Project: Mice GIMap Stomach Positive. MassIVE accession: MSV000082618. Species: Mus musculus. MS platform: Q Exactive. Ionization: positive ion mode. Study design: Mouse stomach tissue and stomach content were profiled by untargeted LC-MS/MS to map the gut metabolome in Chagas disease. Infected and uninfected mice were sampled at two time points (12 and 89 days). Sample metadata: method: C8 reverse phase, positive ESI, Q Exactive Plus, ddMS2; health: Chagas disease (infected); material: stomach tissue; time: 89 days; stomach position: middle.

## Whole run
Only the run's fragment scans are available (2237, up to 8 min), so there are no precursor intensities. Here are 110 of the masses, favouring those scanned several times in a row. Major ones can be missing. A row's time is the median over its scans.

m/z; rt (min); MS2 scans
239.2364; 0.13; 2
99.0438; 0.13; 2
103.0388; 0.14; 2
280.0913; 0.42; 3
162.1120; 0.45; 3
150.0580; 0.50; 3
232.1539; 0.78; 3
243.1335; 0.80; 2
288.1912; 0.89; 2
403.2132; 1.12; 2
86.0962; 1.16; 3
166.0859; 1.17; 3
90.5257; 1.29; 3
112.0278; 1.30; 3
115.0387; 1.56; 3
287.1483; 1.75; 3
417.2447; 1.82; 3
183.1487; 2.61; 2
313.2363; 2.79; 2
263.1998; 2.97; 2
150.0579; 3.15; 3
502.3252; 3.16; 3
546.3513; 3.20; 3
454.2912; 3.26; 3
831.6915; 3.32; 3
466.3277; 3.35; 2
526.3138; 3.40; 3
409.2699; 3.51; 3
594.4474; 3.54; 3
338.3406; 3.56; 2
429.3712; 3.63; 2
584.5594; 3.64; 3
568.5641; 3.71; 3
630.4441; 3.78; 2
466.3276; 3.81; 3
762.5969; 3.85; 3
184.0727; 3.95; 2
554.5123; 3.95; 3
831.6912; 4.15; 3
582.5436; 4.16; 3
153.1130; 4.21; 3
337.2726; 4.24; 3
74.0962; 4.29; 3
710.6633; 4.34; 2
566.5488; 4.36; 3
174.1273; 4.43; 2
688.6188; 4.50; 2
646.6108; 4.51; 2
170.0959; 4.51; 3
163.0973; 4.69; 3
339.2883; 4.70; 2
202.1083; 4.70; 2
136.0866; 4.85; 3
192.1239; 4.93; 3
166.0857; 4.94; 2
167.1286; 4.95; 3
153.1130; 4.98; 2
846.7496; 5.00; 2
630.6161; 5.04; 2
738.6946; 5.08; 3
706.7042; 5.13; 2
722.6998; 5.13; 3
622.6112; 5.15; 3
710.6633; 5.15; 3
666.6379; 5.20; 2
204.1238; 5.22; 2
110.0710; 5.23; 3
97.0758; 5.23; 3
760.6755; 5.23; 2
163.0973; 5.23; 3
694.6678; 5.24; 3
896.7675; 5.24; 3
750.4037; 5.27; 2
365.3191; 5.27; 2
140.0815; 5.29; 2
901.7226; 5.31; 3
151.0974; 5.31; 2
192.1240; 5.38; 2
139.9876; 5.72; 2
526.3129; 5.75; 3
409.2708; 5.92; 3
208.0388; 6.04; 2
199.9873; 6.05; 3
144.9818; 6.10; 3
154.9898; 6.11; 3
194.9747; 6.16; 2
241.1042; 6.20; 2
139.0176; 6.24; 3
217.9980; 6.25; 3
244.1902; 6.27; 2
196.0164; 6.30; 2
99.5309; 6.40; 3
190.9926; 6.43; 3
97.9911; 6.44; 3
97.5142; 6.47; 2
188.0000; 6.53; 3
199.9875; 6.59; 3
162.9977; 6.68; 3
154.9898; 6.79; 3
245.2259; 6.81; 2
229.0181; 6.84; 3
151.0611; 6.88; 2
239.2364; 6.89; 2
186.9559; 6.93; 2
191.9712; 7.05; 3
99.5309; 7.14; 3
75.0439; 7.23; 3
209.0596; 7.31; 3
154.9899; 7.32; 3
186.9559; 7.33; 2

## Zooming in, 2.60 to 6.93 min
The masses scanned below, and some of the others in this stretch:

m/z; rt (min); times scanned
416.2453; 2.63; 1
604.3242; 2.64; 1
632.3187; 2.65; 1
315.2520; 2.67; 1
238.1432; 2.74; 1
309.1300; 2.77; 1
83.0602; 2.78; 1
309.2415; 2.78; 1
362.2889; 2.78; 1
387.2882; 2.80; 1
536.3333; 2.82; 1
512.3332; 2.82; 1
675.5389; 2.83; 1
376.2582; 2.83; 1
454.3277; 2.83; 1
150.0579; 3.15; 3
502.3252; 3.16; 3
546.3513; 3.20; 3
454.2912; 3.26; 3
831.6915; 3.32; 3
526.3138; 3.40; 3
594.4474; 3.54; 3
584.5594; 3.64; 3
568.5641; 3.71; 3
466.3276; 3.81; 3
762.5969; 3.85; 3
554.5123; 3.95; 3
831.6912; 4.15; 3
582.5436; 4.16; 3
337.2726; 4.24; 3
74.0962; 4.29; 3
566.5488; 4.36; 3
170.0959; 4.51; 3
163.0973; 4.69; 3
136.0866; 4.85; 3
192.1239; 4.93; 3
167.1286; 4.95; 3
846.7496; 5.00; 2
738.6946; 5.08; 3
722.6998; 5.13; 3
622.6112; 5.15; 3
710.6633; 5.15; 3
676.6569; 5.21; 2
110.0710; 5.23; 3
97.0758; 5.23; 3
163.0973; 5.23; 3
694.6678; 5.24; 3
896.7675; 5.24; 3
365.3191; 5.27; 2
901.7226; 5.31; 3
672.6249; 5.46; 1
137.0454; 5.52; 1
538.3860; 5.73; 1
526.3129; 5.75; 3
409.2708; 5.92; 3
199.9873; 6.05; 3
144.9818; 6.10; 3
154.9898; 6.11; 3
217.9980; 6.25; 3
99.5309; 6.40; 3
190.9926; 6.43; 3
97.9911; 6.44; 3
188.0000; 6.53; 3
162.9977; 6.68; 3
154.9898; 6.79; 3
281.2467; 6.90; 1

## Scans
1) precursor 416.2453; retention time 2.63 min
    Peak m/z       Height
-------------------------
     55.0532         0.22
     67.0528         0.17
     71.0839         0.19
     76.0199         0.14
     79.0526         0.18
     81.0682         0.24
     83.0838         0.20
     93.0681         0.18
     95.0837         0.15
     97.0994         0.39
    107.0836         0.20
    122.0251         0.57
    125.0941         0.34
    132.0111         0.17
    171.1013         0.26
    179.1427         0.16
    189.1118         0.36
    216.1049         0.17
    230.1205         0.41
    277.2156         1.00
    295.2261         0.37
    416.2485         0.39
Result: Likely formula C21H37NO5S ([M+H]+, ion C21H38NO5S+). A better scan would help confirm this. Estimated probability 0.75.
Peak formulas, by exact mass: 55.0532 C4H7+; 132.0111 C4H6NO2S+; 171.1013 C9H15O3+; 179.1427 C12H19O+; 189.1118 C9H17O4+; 216.1049 C10H18NO2S+; 230.1205 C11H20NO2S+; 277.2156 C18H29O2+; 295.2261 C18H31O3+; 416.2485 C21H38NO5S+ (precursor)

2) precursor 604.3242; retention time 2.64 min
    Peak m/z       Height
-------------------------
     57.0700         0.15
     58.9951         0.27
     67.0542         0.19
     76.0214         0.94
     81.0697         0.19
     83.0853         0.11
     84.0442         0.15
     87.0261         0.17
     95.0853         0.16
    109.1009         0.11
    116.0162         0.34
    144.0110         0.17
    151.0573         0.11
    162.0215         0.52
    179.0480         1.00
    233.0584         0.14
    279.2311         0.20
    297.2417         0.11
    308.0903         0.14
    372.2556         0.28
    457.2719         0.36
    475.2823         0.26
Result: Likely formula C28H49N3O9S ([M+H]+, ion C28H50N3O9S+). Estimated probability 0.80. Likely class: Carboxylic acids and derivatives.
Peak formulas, by exact mass: 57.0700 C4H9+; 58.9951 C2H3S+; 67.0542 C5H7+; 76.0214 C2H6NS+; 81.0697 C6H9+; 83.0853 C6H11+; 84.0442 C4H6NO+; 87.0261 C4H7S+; 95.0853 C7H11+; 109.1009 C8H13+; 116.0162 C4H6NOS+; 144.0110 C5H6NO2S+; 151.0573 C9H11S+; 162.0215 C5H8NO3S+; 279.2311 C18H31O2+; 297.2417 C18H33O3+; 372.2556 C20H38NO3S+; 457.2719 C23H41N2O5S+; 475.2823 C23H43N2O6S+

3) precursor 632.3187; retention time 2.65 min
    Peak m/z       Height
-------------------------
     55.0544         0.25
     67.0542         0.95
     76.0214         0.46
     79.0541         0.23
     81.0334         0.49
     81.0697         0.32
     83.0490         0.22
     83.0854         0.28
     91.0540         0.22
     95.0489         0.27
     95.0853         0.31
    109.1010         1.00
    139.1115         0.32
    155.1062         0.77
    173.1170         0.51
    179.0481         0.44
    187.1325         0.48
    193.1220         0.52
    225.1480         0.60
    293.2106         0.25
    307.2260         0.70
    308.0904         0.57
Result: Tentative composition C29H50N3O10S+. Estimated probability 0.72.
Peak formulas, by exact mass: 55.0544 C4H7+; 67.0542 C5H7+; 76.0214 C2H6NS+; 79.0541 C6H7+; 81.0334 C5H5O+; 81.0697 C6H9+; 83.0490 C5H7O+; 83.0854 C6H11+; 91.0540 C7H7+; 95.0489 C6H7O+; 95.0853 C7H11+; 109.1010 C8H13+; 139.1115 C9H15O+; 155.1062 C9H15O2+; 173.1170 C9H17O3+; 187.1325 C10H19O3+; 193.1220 C12H17O2+; 225.1480 C13H21O3+; 293.2106 C18H29O3+; 307.2260 C19H31O3+

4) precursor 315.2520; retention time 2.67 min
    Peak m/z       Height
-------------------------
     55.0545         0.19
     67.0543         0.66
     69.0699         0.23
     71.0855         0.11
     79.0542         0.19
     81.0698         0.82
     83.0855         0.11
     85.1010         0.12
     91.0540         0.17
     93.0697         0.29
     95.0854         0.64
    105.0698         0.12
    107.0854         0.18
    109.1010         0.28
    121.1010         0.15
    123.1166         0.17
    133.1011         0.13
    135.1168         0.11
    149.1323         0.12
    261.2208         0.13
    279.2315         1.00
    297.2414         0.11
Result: Tentatively the lipid FA 18:1;O2 (C18H34O4, [M+H]+). Estimated probability 0.53.
Peak formulas, by exact mass: 55.0545 C4H7+; 67.0543 C5H7+; 69.0699 C5H9+; 71.0855 C5H11+; 79.0542 C6H7+; 81.0698 C6H9+; 83.0855 C6H11+; 85.1010 C6H13+; 91.0540 C7H7+; 93.0697 C7H9+; 95.0854 C7H11+; 105.0698 C8H9+; 107.0854 C8H11+; 109.1010 C8H13+; 121.1010 C9H13+; 123.1166 C9H15+; 133.1011 C10H13+; 135.1168 C10H15+; 149.1323 C11H17+; 261.2208 C18H29O+ loss of 3 H2O; 279.2315 C18H31O2+ loss of 2 H2O; 297.2414 C18H33O3+ loss of H2O

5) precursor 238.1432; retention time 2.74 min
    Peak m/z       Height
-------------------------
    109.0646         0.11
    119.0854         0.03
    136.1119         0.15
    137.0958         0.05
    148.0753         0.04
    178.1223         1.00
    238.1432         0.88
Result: Likely formula C13H19NO3 ([M+H]+, ion C13H20NO3+). Estimated probability 0.87. Likely class: Azoles.
Peak formulas, by exact mass: 109.0646 C7H9O+; 136.1119 C9H14N+; 137.0958 C9H13O+; 148.0753 C9H10NO+ loss of C4H10O2; 178.1223 C11H16NO+ loss of C2H4O2; 238.1432 C13H20NO3+ (precursor)

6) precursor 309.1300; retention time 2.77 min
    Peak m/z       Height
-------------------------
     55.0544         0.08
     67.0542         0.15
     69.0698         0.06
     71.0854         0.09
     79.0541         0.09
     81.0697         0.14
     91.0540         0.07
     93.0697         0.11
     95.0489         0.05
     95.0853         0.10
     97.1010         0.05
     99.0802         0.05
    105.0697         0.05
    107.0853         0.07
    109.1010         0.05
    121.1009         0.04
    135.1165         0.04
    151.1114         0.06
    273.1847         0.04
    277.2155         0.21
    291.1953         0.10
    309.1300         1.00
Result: Tentative composition C14H22NaO6+. Another ion of the same compound would help confirm this. Estimated probability 0.64.
Peak formulas, by exact mass: 55.0544 C4H7+; 67.0542 C5H7+; 69.0698 C5H9+; 71.0854 C5H11+; 79.0541 C6H7+; 81.0697 C6H9+; 91.0540 C7H7+; 93.0697 C7H9+; 95.0489 C6H7O+; 95.0853 C7H11+; 97.1010 C7H13+; 99.0802 C6H11O+; 105.0697 C8H9+; 107.0853 C8H11+; 109.1010 C8H13+; 121.1009 C9H13+; 135.1165 C10H15+; 151.1114 C10H15O+; 309.1300 C14H22NaO6+ (precursor)

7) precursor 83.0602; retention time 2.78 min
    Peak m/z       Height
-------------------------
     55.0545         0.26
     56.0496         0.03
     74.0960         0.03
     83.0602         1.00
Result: Likely formula C4H6N2 ([M+H]+, ion C4H7N2+).

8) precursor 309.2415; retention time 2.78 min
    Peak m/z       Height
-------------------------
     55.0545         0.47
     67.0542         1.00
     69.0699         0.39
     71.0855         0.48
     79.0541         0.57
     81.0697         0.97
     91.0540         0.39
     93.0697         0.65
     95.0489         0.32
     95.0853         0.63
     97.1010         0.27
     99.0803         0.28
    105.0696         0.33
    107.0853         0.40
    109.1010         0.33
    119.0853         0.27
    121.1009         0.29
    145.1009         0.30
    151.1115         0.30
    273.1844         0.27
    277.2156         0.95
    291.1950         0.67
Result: Tentatively the lipid FA 18:3;O methyl ester (C19H32O3, [M+H]+). Estimated probability 0.62.
Peak formulas, by exact mass: 55.0545 C4H7+; 67.0542 C5H7+; 69.0699 C5H9+; 71.0855 C5H11+; 79.0541 C6H7+; 81.0697 C6H9+; 91.0540 C7H7+; 93.0697 C7H9+; 95.0489 C6H7O+; 95.0853 C7H11+; 97.1010 C7H13+; 99.0803 C6H11O+; 105.0696 C8H9+; 107.0853 C8H11+; 109.1010 C8H13+; 119.0853 C9H11+; 121.1009 C9H13+; 145.1009 C11H13+; 151.1115 C10H15O+; 277.2156 C18H29O2+ loss of CH4O

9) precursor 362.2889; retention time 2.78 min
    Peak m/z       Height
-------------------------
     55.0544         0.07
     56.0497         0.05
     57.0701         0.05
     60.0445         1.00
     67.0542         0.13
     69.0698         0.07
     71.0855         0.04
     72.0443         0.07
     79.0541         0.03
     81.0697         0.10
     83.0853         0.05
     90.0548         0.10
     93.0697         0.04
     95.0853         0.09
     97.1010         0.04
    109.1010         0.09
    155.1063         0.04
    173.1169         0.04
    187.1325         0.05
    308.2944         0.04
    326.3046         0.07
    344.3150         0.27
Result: Tentative composition C19H40NO5+. Estimated probability 0.87. Likely class: Fatty Acyls. A better scan would help confirm this.
Peak formulas, by exact mass: 55.0544 C4H7+; 57.0701 C4H9+; 67.0542 C5H7+; 69.0698 C5H9+; 81.0697 C6H9+; 83.0853 C6H11+; 93.0697 C7H9+; 95.0853 C7H11+; 97.1010 C7H13+; 109.1010 C8H13+; 155.1063 C9H15O2+; 187.1325 C10H19O3+

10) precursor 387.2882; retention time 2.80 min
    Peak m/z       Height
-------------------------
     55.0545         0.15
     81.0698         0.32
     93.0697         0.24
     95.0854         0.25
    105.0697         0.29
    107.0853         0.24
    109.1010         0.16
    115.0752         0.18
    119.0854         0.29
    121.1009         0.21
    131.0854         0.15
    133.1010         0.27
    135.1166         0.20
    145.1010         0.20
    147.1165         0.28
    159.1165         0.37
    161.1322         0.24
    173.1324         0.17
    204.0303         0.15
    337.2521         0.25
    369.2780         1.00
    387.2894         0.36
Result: Likely COC(=O)CCC(C)C1CCC2C3C(O)C(O)C4CC(O)CCC4(C)C3CCC12C or a close isomer (C25H42O5, [M+H-2H2O]+). Estimated probability 0.83. Likely class: Steroids and steroid derivatives.
Ranked candidates: COC(=O)CCC(C)C1CCC2C3C(O)C(O)C4CC(O)CCC4(C)C3CCC12C as [M+H-2H2O]+ (23%); COC(=O)CCC(C)C1CCC2C3C(O)CC4(O)CC(O)CCC4(C)C3CCC12C as [M+H-2H2O]+ (8%); COC(=O)CCC(C)C1CCC2C3CC(=O)C4CC(O)CCC4(C)C3CCC12C as [M+H-H2O]+ (4%); something else (65%)
Peak formulas, by exact mass: 55.0545 C4H7+; 81.0698 C6H9+; 93.0697 C7H9+; 95.0854 C7H11+; 105.0697 C8H9+; 107.0853 C8H11+; 109.1010 C8H13+; 115.0752 C6H11O2+; 119.0854 C9H11+; 121.1009 C9H13+; 131.0854 C10H11+; 133.1010 C10H13+; 135.1166 C10H15+; 145.1010 C11H13+; 147.1165 C11H15+; 159.1165 C12H15+; 161.1322 C12H17+; 173.1324 C13H17+; 337.2521 C24H33O+; 369.2780 C25H37O2+ loss of H2O; 387.2894 C25H39O3+ (precursor)

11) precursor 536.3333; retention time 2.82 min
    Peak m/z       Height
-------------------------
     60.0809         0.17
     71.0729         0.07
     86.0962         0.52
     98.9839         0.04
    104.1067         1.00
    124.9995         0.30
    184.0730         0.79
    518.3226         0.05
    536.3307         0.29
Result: Tentatively the lipid LPC 18:2;O (C26H50NO8P, [M+H]+). Estimated probability 0.94.
Peak formulas, by exact mass: 60.0809 C3H10N+; 86.0962 C5H12N+; 98.9839 H4O4P+; 104.1067 C5H14NO+; 124.9995 C2H6O4P+; 184.0730 C5H15NO4P+; 518.3226 C26H49NO7P+ loss of H2O; 536.3307 C26H51NO8P+ (precursor)

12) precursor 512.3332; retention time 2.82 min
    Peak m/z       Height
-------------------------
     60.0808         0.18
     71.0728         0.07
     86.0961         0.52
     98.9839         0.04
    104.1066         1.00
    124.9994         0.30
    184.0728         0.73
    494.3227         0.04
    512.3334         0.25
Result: Tentatively the lipid LPC 16:0;O (C24H50NO8P, [M+H]+). Estimated probability 0.98.
Peak formulas, by exact mass: 60.0808 C3H10N+; 86.0961 C5H12N+; 98.9839 H4O4P+; 104.1066 C5H14NO+; 124.9994 C2H6O4P+; 184.0728 C5H15NO4P+; 512.3334 C24H51NO8P+ (precursor)

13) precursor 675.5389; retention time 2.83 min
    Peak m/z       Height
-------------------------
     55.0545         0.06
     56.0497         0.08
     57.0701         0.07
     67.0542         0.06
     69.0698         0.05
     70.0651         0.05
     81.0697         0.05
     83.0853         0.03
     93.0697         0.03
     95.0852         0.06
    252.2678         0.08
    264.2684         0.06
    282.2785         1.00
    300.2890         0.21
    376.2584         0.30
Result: By mass alone: 95.0852 C7H11+, 70.0651 C4H8N+, 69.0698 C5H9+, 67.0542 C5H7+, 57.0701 C4H9+, 56.0497 C3H6N+, 55.0545 C4H7+.

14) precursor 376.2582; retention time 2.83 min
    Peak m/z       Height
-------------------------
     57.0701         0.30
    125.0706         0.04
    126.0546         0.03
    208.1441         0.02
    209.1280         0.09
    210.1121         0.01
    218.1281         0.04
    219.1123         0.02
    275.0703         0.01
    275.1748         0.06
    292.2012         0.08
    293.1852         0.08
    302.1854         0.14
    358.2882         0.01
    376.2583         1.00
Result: [M+H]+ of C21H33N3O3, probably CC(C)(C)C(=O)Nc1cc(NC(=O)C(C)(C)C)cc(NC(=O)C(C)(C)C)c1. Estimated probability 0.75. Likely class: Benzene and substituted derivatives.
Ranked candidates for C21H33N3O3 [M+H]+: CC(C)(C)C(=O)Nc1cc(NC(=O)C(C)(C)C)cc(NC(=O)C(C)(C)C)c1 (75%); something else (25%)
Peak formulas, by exact mass: 57.0701 C4H9+; 125.0706 C6H9N2O+; 126.0546 C6H8NO2+; 208.1441 C11H18N3O+; 209.1280 C11H17N2O2+; 218.1281 C12H16N3O+; 219.1123 C12H15N2O2+; 275.1748 C16H23N2O2+; 292.2012 C16H26N3O2+ loss of C5H8O; 293.1852 C16H25N2O3+ loss of C5H9N; 302.1854 C17H24N3O2+ loss of C4H10O; 376.2583 C21H34N3O3+ (precursor)

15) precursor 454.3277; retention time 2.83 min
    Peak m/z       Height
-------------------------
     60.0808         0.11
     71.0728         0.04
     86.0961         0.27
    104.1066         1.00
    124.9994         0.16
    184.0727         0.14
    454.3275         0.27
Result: Probably LPC O-14:0, C22H48NO6P, as [M+H]+. Estimated probability 0.81.
Peak formulas, by exact mass: 60.0808 C3H10N+; 86.0961 C5H12N+; 104.1066 C5H14NO+; 124.9994 C2H6O4P+; 184.0727 C5H15NO4P+; 454.3275 C22H49NO6P+ (precursor)

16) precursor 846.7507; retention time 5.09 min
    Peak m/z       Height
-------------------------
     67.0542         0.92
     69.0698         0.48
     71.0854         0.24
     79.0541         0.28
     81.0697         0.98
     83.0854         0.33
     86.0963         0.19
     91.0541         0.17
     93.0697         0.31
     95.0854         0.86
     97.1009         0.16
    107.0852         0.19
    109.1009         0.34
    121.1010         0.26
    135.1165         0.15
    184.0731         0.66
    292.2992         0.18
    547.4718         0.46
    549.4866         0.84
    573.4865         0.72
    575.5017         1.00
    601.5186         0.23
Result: The ion is best explained as C53H100NO6+.
Peak formulas, by exact mass: 67.0542 C5H7+; 69.0698 C5H9+; 71.0854 C5H11+; 79.0541 C6H7+; 81.0697 C6H9+; 83.0854 C6H11+; 86.0963 C5H12N+; 91.0541 C7H7+; 93.0697 C7H9+; 95.0854 C7H11+; 97.1009 C7H13+; 107.0852 C8H11+; 109.1009 C8H13+; 121.1010 C9H13+; 135.1165 C10H15+; 292.2992 C20H38N+; 547.4718 C35H63O4+; 549.4866 C35H65O4+; 573.4865 C37H65O4+; 575.5017 C37H67O4+; 601.5186 C39H69O4+

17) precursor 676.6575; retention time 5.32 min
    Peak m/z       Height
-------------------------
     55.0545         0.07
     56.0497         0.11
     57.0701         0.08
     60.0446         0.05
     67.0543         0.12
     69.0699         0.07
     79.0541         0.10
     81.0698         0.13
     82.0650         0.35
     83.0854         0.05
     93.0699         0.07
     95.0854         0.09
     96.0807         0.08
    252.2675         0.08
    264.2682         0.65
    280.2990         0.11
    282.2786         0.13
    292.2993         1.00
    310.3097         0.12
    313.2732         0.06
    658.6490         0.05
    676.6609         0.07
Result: ceramide; Cer 44:2;O2; C44H85NO3; [M+H]+.
Peak formulas, by exact mass: 55.0545 C4H7+; 56.0497 C3H6N+; 57.0701 C4H9+; 60.0446 C2H6NO+; 67.0543 C5H7+; 69.0699 C5H9+; 79.0541 C6H7+; 81.0698 C6H9+; 82.0650 C5H8N+; 83.0854 C6H11+; 93.0699 C7H9+; 95.0854 C7H11+; 96.0807 C6H10N+; 252.2675 C17H34N+; 264.2682 C18H34N+; 280.2990 C19H38N+; 282.2786 C18H36NO+; 292.2993 C20H38N+; 310.3097 C20H40NO+; 313.2732 C19H37O3+; 658.6490 C44H84NO2+ loss of H2O; 676.6609 C44H86NO3+ (precursor)

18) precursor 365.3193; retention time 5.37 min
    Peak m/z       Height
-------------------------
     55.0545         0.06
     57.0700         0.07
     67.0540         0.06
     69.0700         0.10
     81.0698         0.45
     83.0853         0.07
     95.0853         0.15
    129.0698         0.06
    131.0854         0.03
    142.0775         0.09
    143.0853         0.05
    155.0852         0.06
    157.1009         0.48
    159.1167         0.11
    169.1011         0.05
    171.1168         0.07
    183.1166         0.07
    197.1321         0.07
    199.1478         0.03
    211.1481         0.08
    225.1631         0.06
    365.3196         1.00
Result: Ion formula C27H41+; adduct and structure open. Estimated probability 0.91. Likely class: Steroids and steroid derivatives.
Peak formulas, by exact mass: 55.0545 C4H7+; 57.0700 C4H9+; 67.0540 C5H7+; 69.0700 C5H9+; 81.0698 C6H9+; 83.0853 C6H11+; 95.0853 C7H11+; 129.0698 C10H9+; 131.0854 C10H11+; 142.0775 C11H10+•; 143.0853 C11H11+; 155.0852 C12H11+; 157.1009 C12H13+; 159.1167 C12H15+; 169.1011 C13H13+; 171.1168 C13H15+; 183.1166 C14H15+; 197.1321 C15H17+; 199.1478 C15H19+; 211.1481 C16H19+; 225.1631 C17H21+; 365.3196 C27H41+ (precursor)

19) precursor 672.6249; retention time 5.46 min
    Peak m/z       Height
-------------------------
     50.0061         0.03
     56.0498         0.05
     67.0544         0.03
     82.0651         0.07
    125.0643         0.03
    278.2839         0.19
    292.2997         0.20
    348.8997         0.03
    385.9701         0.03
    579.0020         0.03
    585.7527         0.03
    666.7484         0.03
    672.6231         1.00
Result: [M+Na]+ of Cer 42:1;O2, C42H83NO3. Another ion of the same compound would help confirm this. Estimated probability 0.90.
Peak formulas, by exact mass: 56.0498 C3H6N+; 67.0544 C5H7+; 82.0651 C5H8N+; 278.2839 C19H36N+; 292.2997 C20H38N+; 672.6231 C42H83NNaO3+ (precursor)

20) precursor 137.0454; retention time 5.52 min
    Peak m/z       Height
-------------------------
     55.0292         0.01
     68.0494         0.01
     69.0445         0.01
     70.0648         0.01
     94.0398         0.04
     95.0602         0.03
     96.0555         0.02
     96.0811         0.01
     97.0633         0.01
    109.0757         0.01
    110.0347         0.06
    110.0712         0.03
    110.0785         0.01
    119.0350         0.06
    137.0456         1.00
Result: Likely formula C5H4N4O ([M+H]+, ion C5H5N4O+). Estimated probability 0.95.
Ranked candidates for C5H4N4O [M+H]+: Hypoxanthine, Oc1ncnc2nc[nH]c12 (23%); Allopurinol, Oc1ncnc2n[nH]cc12 (12%); something else (65%)
Peak formulas, by exact mass: 55.0292 C2H3N2+ loss of C3H2N2O; 69.0445 C3H5N2+ loss of C2N2O; 94.0398 C4H4N3+ loss of HNCO; 110.0347 C4H4N3O+ loss of HCN; 119.0350 C5H3N4+ loss of H2O; 137.0456 C5H5N4O+ (precursor)

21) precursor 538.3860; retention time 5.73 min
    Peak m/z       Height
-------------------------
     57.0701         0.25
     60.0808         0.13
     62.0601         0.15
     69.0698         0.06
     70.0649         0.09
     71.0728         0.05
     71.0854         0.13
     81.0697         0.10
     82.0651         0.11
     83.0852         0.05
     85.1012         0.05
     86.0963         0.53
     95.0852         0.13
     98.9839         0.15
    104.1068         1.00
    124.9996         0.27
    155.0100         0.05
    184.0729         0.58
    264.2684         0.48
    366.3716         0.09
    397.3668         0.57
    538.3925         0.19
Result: Ion formula C27H57NO7P+; adduct and structure open. Estimated probability 1.00. Likely class: Glycerophospholipids.
Peak formulas, by exact mass: 57.0701 C4H9+; 60.0808 C3H10N+; 62.0601 C2H8NO+; 69.0698 C5H9+; 70.0649 C4H8N+; 71.0854 C5H11+; 81.0697 C6H9+; 82.0651 C5H8N+; 83.0852 C6H11+; 85.1012 C6H13+; 86.0963 C5H12N+; 95.0852 C7H11+; 98.9839 H4O4P+; 104.1068 C5H14NO+; 124.9996 C2H6O4P+; 155.0100 C3H8O5P+; 184.0729 C5H15NO4P+; 264.2684 C18H34N+; 366.3716 C24H48NO+; 397.3668 C25H49O3+

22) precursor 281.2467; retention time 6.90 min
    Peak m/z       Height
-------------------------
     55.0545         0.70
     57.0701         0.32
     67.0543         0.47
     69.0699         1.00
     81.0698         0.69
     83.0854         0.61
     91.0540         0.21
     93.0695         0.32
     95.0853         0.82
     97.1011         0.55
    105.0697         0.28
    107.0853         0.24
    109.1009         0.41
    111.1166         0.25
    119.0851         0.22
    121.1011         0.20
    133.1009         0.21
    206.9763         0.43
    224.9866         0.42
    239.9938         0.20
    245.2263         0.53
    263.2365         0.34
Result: Level 3: C18H32O2 | [M+H]+ | FA 18:2 or isomer. Belongs to fatty acid.
Peak formulas, by exact mass: 55.0545 C4H7+; 57.0701 C4H9+; 67.0543 C5H7+; 69.0699 C5H9+; 81.0698 C6H9+; 83.0854 C6H11+; 91.0540 C7H7+; 93.0695 C7H9+; 95.0853 C7H11+; 97.1011 C7H13+; 105.0697 C8H9+; 107.0853 C8H11+; 109.1009 C8H13+; 111.1166 C8H15+; 119.0851 C9H11+; 121.1011 C9H13+; 133.1009 C10H13+; 245.2263 C18H29+ loss of 2 H2O; 263.2365 C18H31O+ loss of H2O

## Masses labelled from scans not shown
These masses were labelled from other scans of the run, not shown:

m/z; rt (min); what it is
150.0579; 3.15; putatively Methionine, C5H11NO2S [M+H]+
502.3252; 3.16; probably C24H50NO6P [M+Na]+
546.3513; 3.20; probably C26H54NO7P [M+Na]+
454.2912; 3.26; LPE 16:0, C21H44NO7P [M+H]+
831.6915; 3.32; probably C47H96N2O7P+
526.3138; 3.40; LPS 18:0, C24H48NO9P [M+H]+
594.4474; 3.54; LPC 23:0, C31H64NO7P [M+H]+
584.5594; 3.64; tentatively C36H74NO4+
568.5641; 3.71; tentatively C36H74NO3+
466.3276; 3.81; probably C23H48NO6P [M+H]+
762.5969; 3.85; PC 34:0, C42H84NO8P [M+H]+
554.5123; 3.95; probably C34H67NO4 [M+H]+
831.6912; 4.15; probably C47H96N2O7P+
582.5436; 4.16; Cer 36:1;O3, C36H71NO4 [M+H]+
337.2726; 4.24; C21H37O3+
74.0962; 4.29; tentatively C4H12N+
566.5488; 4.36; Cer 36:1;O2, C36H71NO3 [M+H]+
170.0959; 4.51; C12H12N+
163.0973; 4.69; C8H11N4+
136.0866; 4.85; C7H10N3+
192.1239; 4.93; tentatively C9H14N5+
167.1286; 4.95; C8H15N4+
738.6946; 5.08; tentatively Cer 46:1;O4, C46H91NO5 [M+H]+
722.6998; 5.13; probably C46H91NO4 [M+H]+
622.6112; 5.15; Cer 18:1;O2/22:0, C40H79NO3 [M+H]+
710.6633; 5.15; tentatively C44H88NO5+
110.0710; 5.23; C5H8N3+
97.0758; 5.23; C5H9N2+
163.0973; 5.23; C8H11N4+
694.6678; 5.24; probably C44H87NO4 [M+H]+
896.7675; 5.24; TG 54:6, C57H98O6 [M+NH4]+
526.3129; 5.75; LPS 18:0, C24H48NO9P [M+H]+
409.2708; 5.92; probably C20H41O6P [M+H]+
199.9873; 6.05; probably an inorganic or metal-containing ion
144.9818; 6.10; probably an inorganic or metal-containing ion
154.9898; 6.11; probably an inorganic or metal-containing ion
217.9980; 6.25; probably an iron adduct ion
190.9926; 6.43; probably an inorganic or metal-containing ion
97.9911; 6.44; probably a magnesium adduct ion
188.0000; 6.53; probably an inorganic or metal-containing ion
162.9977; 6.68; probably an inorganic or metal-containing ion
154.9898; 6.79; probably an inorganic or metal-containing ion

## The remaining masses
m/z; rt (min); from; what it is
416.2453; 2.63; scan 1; probably C21H37NO5S [M+H]+
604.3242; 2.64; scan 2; probably C28H49N3O9S [M+H]+
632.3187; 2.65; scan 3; tentatively C29H50N3O10S+
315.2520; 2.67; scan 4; tentatively FA 18:1;O2, C18H34O4 [M+H]+
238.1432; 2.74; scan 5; probably C13H19NO3 [M+H]+
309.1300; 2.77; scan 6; tentatively C14H22NaO6+
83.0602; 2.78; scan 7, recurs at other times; probably C4H6N2 [M+H]+ (perhaps background, or a peak's tail)
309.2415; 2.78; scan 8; tentatively FA 18:3;O methyl ester, C19H32O3 [M+H]+
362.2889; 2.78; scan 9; tentatively C19H40NO5+
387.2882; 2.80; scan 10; likely COC(=O)CCC(C)C1CCC2C3C(O)C(O)C4CC(O)CCC4(C)C3CCC12C or an isomer, C25H42O5 [M+H-2H2O]+
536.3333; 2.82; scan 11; tentatively LPC 18:2;O, C26H50NO8P [M+H]+
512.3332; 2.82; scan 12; tentatively LPC 16:0;O, C24H50NO8P [M+H]+
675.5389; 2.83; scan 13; unknown
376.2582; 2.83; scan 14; likely CC(C)(C)C(=O)Nc1cc(NC(=O)C(C)(C)C)cc(NC(=O)C(C)(C)C)c1, C21H33N3O3 [M+H]+, usually a lab contaminant
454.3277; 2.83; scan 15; likely LPC O-14:0, C22H48NO6P [M+H]+
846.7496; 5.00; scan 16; C53H100NO6+
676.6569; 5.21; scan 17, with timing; Cer 44:2;O2, C44H85NO3 [M+H]+, though it may just be [M+H-H2O]+ of the molecule that gives 694.6678 (C44H87NO4)
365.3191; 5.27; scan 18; C27H41+
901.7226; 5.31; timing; probably [M+Na]+ of the molecule that gives 896.7675 (TG 54:6)
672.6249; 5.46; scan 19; likely Cer 42:1;O2, C42H83NO3 [M+Na]+
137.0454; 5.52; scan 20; probably C5H4N4O [M+H]+
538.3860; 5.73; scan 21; C27H57NO7P+
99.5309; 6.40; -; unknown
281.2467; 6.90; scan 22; tentatively FA 18:2 or an isomer, C18H32O2 [M+H]+

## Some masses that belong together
- At 5.24 min, 2 masses probably come from one molecule, TG 54:6 (C57H98O6): 896.7675 [M+NH4]+ and 901.7226 [M+Na]+.